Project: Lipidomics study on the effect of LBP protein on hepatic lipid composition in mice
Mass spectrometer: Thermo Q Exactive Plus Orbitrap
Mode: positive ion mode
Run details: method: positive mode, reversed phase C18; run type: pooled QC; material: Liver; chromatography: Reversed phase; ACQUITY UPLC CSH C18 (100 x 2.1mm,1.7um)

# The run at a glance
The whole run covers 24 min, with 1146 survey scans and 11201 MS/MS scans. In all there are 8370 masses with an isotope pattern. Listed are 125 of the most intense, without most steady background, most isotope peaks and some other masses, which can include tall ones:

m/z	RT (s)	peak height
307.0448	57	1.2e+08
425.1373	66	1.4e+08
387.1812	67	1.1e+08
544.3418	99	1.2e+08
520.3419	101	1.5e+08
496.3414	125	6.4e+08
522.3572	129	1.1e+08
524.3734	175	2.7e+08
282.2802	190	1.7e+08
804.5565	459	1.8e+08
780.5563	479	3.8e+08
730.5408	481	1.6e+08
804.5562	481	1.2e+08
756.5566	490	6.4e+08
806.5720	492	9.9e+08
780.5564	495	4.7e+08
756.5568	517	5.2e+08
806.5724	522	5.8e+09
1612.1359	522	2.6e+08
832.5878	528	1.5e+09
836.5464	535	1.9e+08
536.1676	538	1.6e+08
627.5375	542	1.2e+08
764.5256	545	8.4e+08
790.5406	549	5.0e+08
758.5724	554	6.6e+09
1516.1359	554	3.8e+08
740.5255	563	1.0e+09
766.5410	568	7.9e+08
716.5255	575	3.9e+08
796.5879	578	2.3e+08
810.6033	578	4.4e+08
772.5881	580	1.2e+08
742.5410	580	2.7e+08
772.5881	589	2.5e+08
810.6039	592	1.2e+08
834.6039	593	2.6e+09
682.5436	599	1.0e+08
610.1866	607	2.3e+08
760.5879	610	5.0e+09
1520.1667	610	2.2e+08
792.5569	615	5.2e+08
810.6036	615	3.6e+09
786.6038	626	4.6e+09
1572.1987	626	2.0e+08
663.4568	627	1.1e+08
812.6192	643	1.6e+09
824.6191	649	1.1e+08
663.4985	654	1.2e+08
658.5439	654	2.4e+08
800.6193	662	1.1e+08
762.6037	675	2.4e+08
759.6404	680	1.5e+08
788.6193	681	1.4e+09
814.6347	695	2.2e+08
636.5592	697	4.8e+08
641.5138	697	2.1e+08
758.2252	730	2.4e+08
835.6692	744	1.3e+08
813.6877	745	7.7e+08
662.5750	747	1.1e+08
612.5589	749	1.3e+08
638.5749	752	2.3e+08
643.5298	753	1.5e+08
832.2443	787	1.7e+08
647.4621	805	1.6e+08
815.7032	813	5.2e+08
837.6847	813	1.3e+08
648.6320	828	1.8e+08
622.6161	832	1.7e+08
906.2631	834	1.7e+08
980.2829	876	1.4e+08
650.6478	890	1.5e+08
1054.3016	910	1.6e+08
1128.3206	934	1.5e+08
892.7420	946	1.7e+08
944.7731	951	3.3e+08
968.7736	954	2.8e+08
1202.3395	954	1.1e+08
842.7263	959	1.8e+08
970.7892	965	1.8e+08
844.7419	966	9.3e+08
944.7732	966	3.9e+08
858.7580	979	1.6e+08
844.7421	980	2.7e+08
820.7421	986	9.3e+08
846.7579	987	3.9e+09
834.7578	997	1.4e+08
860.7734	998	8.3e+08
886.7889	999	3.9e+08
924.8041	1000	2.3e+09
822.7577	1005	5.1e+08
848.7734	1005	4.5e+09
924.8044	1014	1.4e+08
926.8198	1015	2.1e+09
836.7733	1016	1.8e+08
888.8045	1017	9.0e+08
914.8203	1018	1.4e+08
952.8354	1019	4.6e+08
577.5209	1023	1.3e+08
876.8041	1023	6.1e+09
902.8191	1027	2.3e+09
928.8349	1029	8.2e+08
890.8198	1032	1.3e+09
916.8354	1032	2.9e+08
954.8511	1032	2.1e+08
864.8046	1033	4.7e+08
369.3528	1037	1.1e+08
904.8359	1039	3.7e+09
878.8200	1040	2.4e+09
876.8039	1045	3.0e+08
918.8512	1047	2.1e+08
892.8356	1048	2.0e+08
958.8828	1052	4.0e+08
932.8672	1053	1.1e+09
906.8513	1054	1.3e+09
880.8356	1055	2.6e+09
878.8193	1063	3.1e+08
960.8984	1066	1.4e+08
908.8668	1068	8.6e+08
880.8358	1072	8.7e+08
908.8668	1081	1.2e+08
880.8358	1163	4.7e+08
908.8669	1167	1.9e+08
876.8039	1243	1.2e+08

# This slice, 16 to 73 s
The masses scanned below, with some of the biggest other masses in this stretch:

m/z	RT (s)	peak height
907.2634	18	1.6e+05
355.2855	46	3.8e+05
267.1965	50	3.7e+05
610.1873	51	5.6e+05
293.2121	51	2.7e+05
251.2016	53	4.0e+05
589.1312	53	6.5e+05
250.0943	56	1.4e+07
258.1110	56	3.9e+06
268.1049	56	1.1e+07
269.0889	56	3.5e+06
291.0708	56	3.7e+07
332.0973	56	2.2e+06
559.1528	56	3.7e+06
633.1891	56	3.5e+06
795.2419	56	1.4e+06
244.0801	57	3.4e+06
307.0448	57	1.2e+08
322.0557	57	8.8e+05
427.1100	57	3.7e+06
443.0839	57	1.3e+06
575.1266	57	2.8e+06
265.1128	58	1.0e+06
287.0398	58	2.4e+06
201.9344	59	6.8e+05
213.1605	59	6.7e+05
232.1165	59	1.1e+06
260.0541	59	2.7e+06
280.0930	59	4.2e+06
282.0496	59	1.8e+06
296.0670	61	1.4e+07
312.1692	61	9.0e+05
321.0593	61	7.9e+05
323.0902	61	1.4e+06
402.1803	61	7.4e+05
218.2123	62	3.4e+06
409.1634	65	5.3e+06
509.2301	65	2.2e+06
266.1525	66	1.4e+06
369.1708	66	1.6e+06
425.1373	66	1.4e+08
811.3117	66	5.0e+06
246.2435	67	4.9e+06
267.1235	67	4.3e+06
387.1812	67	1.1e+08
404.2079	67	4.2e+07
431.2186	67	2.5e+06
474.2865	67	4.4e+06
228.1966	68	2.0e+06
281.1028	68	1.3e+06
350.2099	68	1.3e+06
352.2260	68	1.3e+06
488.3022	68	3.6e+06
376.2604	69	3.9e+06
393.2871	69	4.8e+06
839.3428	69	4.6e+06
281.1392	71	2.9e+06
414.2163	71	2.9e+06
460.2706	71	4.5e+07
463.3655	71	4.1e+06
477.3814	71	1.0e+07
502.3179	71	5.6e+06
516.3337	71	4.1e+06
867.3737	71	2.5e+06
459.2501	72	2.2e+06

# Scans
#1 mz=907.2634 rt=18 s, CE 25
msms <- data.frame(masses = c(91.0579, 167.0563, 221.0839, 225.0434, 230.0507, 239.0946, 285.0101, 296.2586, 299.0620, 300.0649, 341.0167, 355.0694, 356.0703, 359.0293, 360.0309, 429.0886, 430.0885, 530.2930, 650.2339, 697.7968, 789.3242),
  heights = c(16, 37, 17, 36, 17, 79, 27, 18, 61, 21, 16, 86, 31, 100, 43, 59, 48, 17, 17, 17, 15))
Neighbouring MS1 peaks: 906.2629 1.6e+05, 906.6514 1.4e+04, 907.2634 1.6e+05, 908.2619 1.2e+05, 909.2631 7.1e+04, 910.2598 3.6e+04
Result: Likely siloxane background ion.

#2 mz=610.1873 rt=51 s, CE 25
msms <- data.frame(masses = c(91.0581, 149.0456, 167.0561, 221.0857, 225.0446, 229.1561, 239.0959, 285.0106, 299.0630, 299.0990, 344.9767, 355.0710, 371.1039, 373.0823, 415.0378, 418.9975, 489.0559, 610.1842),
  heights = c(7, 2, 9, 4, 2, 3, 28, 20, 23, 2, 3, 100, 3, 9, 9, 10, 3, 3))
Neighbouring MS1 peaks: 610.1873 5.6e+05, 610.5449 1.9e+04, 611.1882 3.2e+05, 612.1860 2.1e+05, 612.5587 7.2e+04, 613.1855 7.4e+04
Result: Likely siloxane background ion.

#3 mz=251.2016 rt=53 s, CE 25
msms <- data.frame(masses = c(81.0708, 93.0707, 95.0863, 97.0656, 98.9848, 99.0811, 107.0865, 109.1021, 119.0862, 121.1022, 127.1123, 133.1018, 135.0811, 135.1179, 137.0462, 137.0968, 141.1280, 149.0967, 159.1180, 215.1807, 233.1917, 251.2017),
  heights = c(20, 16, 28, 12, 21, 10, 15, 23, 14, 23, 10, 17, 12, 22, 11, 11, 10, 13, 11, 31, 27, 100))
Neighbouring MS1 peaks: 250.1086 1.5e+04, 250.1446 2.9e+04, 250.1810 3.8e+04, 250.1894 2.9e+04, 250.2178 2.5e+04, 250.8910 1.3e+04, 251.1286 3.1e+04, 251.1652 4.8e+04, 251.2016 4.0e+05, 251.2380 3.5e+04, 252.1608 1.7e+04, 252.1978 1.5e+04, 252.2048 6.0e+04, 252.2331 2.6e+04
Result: Ion formula C16H27O2+; adduct and structure open.
Assigned peaks: 81.0708 C6H9+ | 93.0707 C7H9+ | 95.0863 C7H11+ | 97.0656 C6H9O+ | 99.0811 C6H11O+ | 107.0865 C8H11+ | 109.1021 C8H13+ | 119.0862 C9H11+ | 121.1022 C9H13+ | 127.1123 C8H15O+ | 133.1018 C10H13+ | 135.0811 C9H11O+ | 135.1179 C10H15+ | 137.0968 C9H13O+ | 141.1280 C9H17O+ | 149.0967 C10H13O+ | 215.1807 C16H23+ | 233.1917 C16H25O+ | 251.2017 C16H27O2+ precursor

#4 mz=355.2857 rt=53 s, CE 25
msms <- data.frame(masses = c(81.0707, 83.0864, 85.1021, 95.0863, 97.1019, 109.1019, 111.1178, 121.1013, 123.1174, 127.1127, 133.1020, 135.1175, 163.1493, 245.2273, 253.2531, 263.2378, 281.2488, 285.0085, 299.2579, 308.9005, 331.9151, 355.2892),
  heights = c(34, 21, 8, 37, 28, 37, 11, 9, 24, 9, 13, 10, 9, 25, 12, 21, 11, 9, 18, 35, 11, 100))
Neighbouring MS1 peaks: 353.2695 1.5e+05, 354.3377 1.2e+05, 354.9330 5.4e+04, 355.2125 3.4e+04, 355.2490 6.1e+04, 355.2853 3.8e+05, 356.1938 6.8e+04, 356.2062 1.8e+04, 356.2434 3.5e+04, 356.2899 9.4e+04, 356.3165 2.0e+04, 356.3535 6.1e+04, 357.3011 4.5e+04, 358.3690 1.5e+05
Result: Ion formula C21H39O4+; adduct and structure open.
Assigned peaks: 81.0707 C6H9+ | 83.0864 C6H11+ | 85.1021 C6H13+ | 95.0863 C7H11+ | 97.1019 C7H13+ | 109.1019 C8H13+ | 111.1178 C8H15+ | 121.1013 C9H13+ | 123.1174 C9H15+ | 127.1127 C8H15O+ | 133.1020 C10H13+ | 135.1175 C10H15+ | 163.1493 C12H19+ | 245.2273 C18H29+ | 281.2488 C18H33O2+ | 355.2892 C21H39O4+ precursor

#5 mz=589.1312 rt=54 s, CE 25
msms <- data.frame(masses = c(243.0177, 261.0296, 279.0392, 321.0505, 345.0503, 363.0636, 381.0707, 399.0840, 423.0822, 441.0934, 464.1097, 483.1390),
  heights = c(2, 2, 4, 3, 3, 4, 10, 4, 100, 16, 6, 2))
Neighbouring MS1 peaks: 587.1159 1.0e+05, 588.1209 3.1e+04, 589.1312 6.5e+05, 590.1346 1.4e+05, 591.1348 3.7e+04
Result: Tentative formulas, best first: C26H25N2O14+, score 0.15. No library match.

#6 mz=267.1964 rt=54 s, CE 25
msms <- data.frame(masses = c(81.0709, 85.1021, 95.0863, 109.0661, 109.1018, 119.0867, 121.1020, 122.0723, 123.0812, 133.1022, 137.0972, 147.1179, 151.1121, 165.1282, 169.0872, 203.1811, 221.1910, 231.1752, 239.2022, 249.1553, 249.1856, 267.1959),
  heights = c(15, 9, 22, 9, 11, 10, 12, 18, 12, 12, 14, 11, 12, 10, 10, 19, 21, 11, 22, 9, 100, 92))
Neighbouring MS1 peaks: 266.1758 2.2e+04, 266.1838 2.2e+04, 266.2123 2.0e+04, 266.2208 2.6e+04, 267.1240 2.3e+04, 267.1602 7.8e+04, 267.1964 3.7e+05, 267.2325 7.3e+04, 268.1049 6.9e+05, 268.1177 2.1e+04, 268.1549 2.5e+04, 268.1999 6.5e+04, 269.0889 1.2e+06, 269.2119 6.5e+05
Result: Precursor loses H2O to 249.1856, CO to 239.2022, CH2O2 to 221.1910, CH2O2 + H2O to 203.1811. Small ions: 147.1179 C11H15+, 137.0972 C9H13O+, 133.1022 C10H13+, 123.0812 C8H11O+, 121.1020 C9H13+, 119.0867 C9H11+, 109.1018 C8H13+, 109.0661 C7H9O+, 95.0863 C7H11+, 85.1021 C6H13+, 81.0709 C6H9+. Formula: undetermined. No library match.

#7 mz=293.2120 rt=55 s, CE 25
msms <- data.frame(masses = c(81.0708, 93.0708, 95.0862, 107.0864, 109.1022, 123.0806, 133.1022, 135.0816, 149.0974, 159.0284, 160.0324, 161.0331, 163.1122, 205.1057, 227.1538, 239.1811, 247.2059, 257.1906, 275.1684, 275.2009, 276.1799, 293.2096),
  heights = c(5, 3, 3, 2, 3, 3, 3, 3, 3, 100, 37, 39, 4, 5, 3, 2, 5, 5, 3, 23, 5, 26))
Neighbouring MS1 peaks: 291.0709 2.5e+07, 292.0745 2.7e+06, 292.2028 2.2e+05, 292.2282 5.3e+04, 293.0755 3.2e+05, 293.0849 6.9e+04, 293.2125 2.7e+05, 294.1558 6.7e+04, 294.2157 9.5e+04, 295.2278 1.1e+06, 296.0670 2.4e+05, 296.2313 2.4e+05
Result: Ion formula C18H29O3+; adduct and structure open. A better scan would help confirm this. Much of the strong signal is not assigned to this ion. The spectrum may be mixed.

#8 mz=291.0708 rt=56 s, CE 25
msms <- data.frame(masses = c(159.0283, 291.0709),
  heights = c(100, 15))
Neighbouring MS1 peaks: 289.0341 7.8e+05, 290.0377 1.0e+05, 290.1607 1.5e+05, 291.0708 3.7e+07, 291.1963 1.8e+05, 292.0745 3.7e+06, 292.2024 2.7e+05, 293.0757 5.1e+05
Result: Likely Inosine, O=c1nc[nH]c2c1ncn2C1OC(CO)C(O)C1O (C10H12N4O5, [M+Na]+). Class: Purine nucleosides. Another ion of the same compound would help confirm this.

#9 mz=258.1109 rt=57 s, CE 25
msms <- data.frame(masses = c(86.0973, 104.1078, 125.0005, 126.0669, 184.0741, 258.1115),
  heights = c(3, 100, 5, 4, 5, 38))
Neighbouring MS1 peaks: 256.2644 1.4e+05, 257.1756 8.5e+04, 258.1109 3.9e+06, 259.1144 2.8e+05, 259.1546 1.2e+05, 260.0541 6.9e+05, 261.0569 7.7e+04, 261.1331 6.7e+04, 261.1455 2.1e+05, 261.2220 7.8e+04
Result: Tentative formulas, best first: C8H21NO6P+, score 0.81. If C8H21NO6P+: peaks explained: 184.0741 C5H15NO4P+, 125.0005 C2H6O4P+, 104.1078 C5H14NO+. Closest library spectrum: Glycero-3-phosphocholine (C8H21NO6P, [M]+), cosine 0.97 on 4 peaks; too weak to name it.

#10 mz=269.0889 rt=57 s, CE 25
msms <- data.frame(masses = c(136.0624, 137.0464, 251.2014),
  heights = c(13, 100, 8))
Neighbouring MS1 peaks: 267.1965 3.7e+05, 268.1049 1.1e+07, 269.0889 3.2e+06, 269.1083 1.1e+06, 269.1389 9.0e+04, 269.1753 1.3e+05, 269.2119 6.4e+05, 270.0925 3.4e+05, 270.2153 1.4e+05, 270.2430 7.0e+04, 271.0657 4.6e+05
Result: Comes out with scan 8, and together they fit one molecule, C10H12N4O5, as [M+Na]+ there and [M+H]+ here. Tentatively Inosine, O=c1nc[nH]c2c1ncn2C1OC(CO)C(O)C1O (C10H12N4O5, [M+H]+).
Assigned peaks: 136.0624 C4H10NO4+ | 137.0464 C5H5N4O+
Possible structures for C10H12N4O5 [M+H]+ (probability): 0.51 Inosine, O=c1nc[nH]c2c1ncn2C1OC(CO)C(O)C1O | 0.19 Allopurinol riboside, OCC1OC(n2ncc3c(O)ncnc32)C(O)C1O | 0.30 other

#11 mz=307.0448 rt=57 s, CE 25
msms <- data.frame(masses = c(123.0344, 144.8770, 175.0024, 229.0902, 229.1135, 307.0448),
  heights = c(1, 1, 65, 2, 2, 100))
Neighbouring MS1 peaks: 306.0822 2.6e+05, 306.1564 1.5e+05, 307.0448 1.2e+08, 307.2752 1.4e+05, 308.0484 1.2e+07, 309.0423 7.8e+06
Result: Comes out with scan 8, and the two masses fit one molecule, C10H12N4O5, as [M+Na]+ there and [M+K]+ here. Likely Inosine, O=c1nc[nH]c2c1ncn2C1OC(CO)C(O)C1O (C10H12N4O5, [M+K]+). Class: Purine nucleosides. Another ion of the same compound would help confirm this.

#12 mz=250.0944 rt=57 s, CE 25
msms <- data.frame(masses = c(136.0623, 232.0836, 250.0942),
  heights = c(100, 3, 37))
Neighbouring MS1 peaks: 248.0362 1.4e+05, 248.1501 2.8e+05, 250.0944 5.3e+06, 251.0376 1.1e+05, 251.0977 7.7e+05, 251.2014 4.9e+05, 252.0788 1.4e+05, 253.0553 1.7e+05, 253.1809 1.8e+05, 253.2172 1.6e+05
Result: Best ion formula, uncertain: C10H12N5O3+.
Assigned peaks: 136.0623 C5H6N5+ | 250.0942 C10H12N5O3+ precursor

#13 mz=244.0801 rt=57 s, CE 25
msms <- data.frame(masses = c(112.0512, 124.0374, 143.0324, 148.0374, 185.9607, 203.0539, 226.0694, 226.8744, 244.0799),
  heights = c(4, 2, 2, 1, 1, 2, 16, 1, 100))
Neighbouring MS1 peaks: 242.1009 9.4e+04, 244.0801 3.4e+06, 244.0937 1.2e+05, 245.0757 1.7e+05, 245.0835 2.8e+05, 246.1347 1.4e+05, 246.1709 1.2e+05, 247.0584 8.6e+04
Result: [M+Na]+ of C8H15NO6; a weak lead is N-acetylglucosamine, CC(=O)NC1C(O)OC(CO)C(O)C1O or something close to it. Class: Organooxygen compounds.
Assigned peaks: 124.0374 C4H7NNaO2+ | 143.0324 C4H8NaO4+ | 203.0539 C6H12NaO6+ | 226.0694 C8H13NNaO5+ | 244.0799 C8H15NNaO6+ precursor
Possible structures for C8H15NO6 [M+Na]+ (probability): 0.36 N-acetylglucosamine, CC(=O)NC1C(O)OC(CO)C(O)C1O | 0.12 N-Acetyl-D-Mannosamine, CC(=O)NC(C=O)C(O)C(O)C(O)CO | 0.52 other

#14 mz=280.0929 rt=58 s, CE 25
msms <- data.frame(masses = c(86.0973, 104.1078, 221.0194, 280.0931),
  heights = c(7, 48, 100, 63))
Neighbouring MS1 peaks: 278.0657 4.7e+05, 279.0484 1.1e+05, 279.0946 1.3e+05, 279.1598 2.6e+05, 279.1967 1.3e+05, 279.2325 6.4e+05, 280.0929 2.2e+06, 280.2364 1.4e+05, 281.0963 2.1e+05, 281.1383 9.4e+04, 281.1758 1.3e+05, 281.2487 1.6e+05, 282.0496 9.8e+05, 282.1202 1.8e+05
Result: C8H20NO6P, seen as [M+Na]+; assigned to Glycero-3-phosphocholine, C[N+](C)(C)CCOP(=O)([O-])OCC(O)CO. Class: Glycerophospholipids.
Assigned peaks: 86.0973 C5H12N+ | 104.1078 C5H14NO+ choline | 221.0194 C5H11NaO6P+ | 280.0931 C8H20NNaO6P+ precursor
Possible structures for C8H20NO6P [M+Na]+ (probability): 0.98 Glycero-3-phosphocholine, C[N+](C)(C)CCOP(=O)([O-])OCC(O)CO | 0.02 other

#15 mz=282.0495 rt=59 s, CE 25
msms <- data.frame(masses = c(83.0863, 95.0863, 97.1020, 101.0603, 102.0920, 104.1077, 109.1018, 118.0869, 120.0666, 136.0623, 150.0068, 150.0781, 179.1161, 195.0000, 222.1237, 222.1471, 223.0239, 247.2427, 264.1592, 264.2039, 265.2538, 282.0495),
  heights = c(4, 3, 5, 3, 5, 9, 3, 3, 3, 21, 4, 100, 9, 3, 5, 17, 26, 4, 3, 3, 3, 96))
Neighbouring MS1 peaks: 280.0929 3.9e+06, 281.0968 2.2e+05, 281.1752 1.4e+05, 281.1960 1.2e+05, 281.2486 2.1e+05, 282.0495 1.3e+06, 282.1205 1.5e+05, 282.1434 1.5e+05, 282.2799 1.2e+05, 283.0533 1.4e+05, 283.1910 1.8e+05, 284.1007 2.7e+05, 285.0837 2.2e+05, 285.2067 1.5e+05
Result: Formula: undetermined. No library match.

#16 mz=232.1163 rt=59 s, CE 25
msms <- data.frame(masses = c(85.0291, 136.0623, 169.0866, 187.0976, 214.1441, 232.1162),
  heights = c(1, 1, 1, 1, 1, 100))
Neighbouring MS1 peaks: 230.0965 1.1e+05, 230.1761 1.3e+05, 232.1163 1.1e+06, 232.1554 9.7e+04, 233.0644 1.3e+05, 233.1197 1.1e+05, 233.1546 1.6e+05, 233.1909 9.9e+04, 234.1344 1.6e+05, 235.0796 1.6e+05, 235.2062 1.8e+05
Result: Ion formula C8H19NNaO5+; adduct and structure open. Another ion of the same compound would help confirm this.

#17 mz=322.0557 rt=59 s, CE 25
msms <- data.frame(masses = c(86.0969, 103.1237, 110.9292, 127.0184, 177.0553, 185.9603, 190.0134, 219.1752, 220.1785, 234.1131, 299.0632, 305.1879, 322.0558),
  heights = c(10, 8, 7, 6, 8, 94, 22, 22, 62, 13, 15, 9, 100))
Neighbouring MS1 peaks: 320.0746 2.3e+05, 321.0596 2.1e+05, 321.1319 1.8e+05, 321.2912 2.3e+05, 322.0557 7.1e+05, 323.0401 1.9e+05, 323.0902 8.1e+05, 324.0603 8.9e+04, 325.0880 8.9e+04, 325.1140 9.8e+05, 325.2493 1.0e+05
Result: Precursor loses C5H8O4 to 190.0134. Small ions: 103.1237 C5H15N2+, 86.0969 C5H12N+. Formula: undetermined. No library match.

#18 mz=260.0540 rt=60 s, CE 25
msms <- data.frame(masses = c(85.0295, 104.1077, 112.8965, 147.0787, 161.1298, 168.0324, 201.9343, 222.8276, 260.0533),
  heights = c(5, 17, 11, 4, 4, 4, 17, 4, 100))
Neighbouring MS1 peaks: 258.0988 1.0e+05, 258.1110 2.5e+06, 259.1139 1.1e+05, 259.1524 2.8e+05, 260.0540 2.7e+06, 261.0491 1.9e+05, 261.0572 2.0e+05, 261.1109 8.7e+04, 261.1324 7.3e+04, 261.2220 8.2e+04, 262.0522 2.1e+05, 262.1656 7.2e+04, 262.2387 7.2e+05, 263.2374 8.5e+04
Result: Small ions: 104.1077 C5H14NO+, 85.0295 C4H5O2+. Commonly read as 104.1077 (choline), though other structures fit. Formula: undetermined. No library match.

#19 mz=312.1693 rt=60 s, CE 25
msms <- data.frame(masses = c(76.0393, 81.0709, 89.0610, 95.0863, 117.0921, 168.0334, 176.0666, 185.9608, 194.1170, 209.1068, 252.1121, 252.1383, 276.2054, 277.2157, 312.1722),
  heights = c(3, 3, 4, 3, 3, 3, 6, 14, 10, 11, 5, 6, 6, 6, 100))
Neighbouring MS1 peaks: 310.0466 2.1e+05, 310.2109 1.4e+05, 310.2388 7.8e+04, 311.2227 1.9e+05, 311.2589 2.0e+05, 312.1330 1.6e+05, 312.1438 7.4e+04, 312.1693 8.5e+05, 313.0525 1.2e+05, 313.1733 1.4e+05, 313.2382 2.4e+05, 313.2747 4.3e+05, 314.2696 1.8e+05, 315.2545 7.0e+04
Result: Small ions: 117.0921 C6H13O2+, 95.0863 C7H11+, 89.0610 C4H9O2+, 81.0709 C6H9+, 76.0393 C2H6NO2+. Commonly read as 89.0610 (polyethylene glycol unit), though other structures fit. Formula: undetermined. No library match.

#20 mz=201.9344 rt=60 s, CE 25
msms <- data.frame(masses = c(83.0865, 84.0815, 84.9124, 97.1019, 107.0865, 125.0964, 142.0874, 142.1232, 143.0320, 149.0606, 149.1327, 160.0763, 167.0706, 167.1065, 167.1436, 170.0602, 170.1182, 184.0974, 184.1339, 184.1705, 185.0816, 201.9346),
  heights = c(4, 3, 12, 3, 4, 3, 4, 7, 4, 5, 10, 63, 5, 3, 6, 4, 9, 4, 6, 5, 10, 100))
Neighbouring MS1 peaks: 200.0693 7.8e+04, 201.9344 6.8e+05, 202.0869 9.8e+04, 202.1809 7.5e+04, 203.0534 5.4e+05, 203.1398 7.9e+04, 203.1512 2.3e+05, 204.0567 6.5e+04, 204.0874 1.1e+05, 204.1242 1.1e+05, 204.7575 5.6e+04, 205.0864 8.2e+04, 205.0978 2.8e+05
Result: Formula: undetermined. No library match.

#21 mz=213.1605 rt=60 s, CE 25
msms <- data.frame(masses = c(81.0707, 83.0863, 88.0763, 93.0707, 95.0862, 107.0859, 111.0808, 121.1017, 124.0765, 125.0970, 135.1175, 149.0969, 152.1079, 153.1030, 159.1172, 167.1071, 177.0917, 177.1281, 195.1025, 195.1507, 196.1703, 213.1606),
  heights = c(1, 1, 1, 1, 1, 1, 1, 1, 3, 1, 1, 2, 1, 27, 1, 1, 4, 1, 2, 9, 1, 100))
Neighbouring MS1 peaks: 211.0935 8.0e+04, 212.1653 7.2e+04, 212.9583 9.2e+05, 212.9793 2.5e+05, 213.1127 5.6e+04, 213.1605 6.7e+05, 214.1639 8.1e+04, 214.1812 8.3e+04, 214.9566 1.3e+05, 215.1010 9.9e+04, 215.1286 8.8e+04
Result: Likely formula C11H20N2O2 ([M+H]+, ion C11H21N2O2+). The spectrum may be mixed.
Assigned peaks: 107.0859 C8H11+ | 124.0765 C7H10NO+ | 149.0969 C10H13O+ | 152.1079 C9H14NO+ | 153.1030 C8H13N2O+ | 167.1071 C10H15O2+ | 195.1507 C11H19N2O+ | 213.1606 C11H21N2O2+ precursor
Possible structures for C11H20N2O2 [M+H]+ (probability): 0.36 CC(O)CCN1CCCC2C(=O)NCC21 | 0.05 CC(O)CCN1CCN2C(=O)CCC2C1 | 0.03 CC(CO)CN1CCCC2C(=O)NCC21 | 0.56 other

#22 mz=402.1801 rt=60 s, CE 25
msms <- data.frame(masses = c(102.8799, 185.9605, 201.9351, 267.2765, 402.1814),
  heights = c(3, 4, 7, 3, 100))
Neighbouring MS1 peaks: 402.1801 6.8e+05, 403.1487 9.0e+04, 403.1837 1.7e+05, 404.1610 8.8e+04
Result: Ion formula C19H29KN3O4+; adduct and structure open. Another ion of the same compound would help confirm this.

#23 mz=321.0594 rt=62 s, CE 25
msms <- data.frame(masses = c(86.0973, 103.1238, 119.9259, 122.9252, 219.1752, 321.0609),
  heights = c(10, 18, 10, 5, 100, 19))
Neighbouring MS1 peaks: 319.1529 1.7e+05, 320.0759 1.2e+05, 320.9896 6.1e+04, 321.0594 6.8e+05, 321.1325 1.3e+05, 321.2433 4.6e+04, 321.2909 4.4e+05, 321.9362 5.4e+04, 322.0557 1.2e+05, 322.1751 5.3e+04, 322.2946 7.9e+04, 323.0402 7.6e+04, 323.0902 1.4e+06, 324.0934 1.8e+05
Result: Small ions: 103.1238 C5H15N2+, 86.0973 C5H12N+. Formula: undetermined. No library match.

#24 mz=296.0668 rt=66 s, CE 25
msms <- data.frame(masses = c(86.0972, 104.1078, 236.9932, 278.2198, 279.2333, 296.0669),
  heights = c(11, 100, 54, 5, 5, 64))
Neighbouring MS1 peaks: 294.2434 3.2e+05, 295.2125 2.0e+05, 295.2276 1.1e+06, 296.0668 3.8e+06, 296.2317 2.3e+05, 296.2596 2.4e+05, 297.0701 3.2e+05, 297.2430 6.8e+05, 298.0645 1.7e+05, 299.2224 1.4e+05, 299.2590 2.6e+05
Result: Comes out with scan 14, and the two masses fit one molecule, C8H20NO6P, as [M+Na]+ there and [M+K]+ here. C8H20NO6P, seen as [M+K]+; assigned to Glycero-3-phosphocholine, C[N+](C)(C)CCOP(=O)([O-])OCC(O)CO. Class: Glycerophospholipids.
Assigned peaks: 86.0972 C5H12N+ | 104.1078 C5H14NO+ choline | 296.0669 C8H20KNO6P+ precursor
Possible structures for C8H20NO6P [M+K]+ (probability): 0.95 Glycero-3-phosphocholine, C[N+](C)(C)CCOP(=O)([O-])OCC(O)CO | 0.05 other

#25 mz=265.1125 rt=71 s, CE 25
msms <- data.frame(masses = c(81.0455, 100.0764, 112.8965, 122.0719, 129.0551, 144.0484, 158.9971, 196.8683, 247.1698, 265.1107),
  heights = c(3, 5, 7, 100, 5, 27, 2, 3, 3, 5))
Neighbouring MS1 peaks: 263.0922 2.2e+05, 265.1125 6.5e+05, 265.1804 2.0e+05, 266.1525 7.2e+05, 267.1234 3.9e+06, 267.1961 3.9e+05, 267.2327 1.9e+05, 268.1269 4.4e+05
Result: Ion formula C12H17N4OS+; adduct and structure open. Class: Diazines.
Assigned peaks: 100.0764 C5H10NO+ | 122.0719 C6H8N3+ | 144.0484 C6H10NOS+ | 265.1107 C12H17N4OS+ precursor

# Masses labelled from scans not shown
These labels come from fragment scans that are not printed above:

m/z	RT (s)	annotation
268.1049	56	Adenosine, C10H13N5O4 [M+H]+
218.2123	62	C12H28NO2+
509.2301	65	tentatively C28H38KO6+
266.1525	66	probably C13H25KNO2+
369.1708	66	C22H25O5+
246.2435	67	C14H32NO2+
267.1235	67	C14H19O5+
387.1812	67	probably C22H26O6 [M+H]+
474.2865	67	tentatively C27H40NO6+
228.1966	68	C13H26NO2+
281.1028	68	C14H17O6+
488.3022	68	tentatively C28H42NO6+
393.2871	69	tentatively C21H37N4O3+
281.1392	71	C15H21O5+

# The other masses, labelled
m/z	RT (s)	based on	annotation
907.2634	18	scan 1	probably a siloxane background ion
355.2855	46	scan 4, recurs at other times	C21H39O4+ (perhaps background, or a peak's tail)
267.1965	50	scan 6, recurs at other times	no label (perhaps background, or a peak's tail)
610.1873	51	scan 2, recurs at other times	probably a siloxane background ion (perhaps background, or a peak's tail)
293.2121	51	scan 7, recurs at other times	probably C18H29O3+ (the spectrum may be mixed) (perhaps background, or a peak's tail)
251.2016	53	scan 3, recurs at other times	C16H27O2+ (perhaps background, or a peak's tail)
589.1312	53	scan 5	no label
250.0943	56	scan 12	tentatively C10H12N5O3+
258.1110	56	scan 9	no label
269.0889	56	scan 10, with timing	probably [M+H]+ of the molecule that gives 307.0448 (likely Inosine)
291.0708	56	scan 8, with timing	probably [M+Na]+ of the molecule that gives 307.0448 (likely Inosine)
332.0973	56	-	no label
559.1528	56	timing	probably [2M+Na]+ of the molecule that gives 307.0448 (likely Inosine)
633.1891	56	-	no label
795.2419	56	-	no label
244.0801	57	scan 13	tentatively N-acetylglucosamine or an isomer, C8H15NO6 [M+Na]+
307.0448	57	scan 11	likely Inosine, C10H12N4O5 [M+K]+
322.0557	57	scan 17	no label
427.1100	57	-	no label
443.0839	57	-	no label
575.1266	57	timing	probably [2M+K]+ of the molecule that gives 307.0448 (likely Inosine)
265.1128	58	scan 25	C12H17N4OS+
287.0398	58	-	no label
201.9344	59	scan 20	no label
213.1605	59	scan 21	probably C11H20N2O2 [M+H]+ (the spectrum may be mixed)
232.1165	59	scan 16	probably C8H19NNaO5+
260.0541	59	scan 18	no label
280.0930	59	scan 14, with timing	probably [M+Na]+ of the molecule that gives 296.0670 (Glycero-3-phosphocholine)
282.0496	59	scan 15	no label
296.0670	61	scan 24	Glycero-3-phosphocholine, C8H20NO6P [M+K]+
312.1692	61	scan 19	no label
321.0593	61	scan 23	no label
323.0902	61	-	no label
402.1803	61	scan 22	probably C19H29KN3O4+
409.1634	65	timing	probably [M+Na]+ of the molecule that gives 387.1812 (C22H26O6)
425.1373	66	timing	probably [M+K]+ of the molecule that gives 387.1812 (C22H26O6)
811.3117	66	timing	probably [2M+K]+ of the molecule that gives 387.1812 (C22H26O6)
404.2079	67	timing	probably [M+NH4]+ of the molecule that gives 387.1812 (C22H26O6)
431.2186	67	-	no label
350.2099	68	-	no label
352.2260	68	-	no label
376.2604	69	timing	probably [M+H]+ of the molecule that gives 393.2871 (tentatively C21H33N3O3)
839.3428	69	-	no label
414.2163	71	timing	probably [M+K]+ of the molecule that gives 393.2871 (tentatively C21H33N3O3)
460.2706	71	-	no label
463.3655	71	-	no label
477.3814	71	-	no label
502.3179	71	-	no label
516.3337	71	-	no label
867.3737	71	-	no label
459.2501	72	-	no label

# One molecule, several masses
- At 57 s, 5 masses probably come from one molecule, likely Inosine (C10H12N4O5): 307.0448 [M+K]+, 269.0889 [M+H]+, 291.0708 [M+Na]+, 559.1528 [2M+Na]+ and 575.1266 [2M+K]+.
- At 61 s, 2 masses probably come from one molecule, Glycero-3-phosphocholine (C8H20NO6P): 296.0670 [M+K]+ and 280.0930 [M+Na]+.
- At 67 s, 5 masses probably come from one molecule, C22H26O6: 387.1812 [M+H]+, 409.1634 [M+Na]+, 404.2079 [M+NH4]+, 425.1373 [M+K]+ and 811.3117 [2M+K]+.
- At 69 s, 3 masses probably come from one molecule, C21H33N3O3: 393.2871 [M+NH4]+, 376.2604 [M+H]+ and 414.2163 [M+K]+.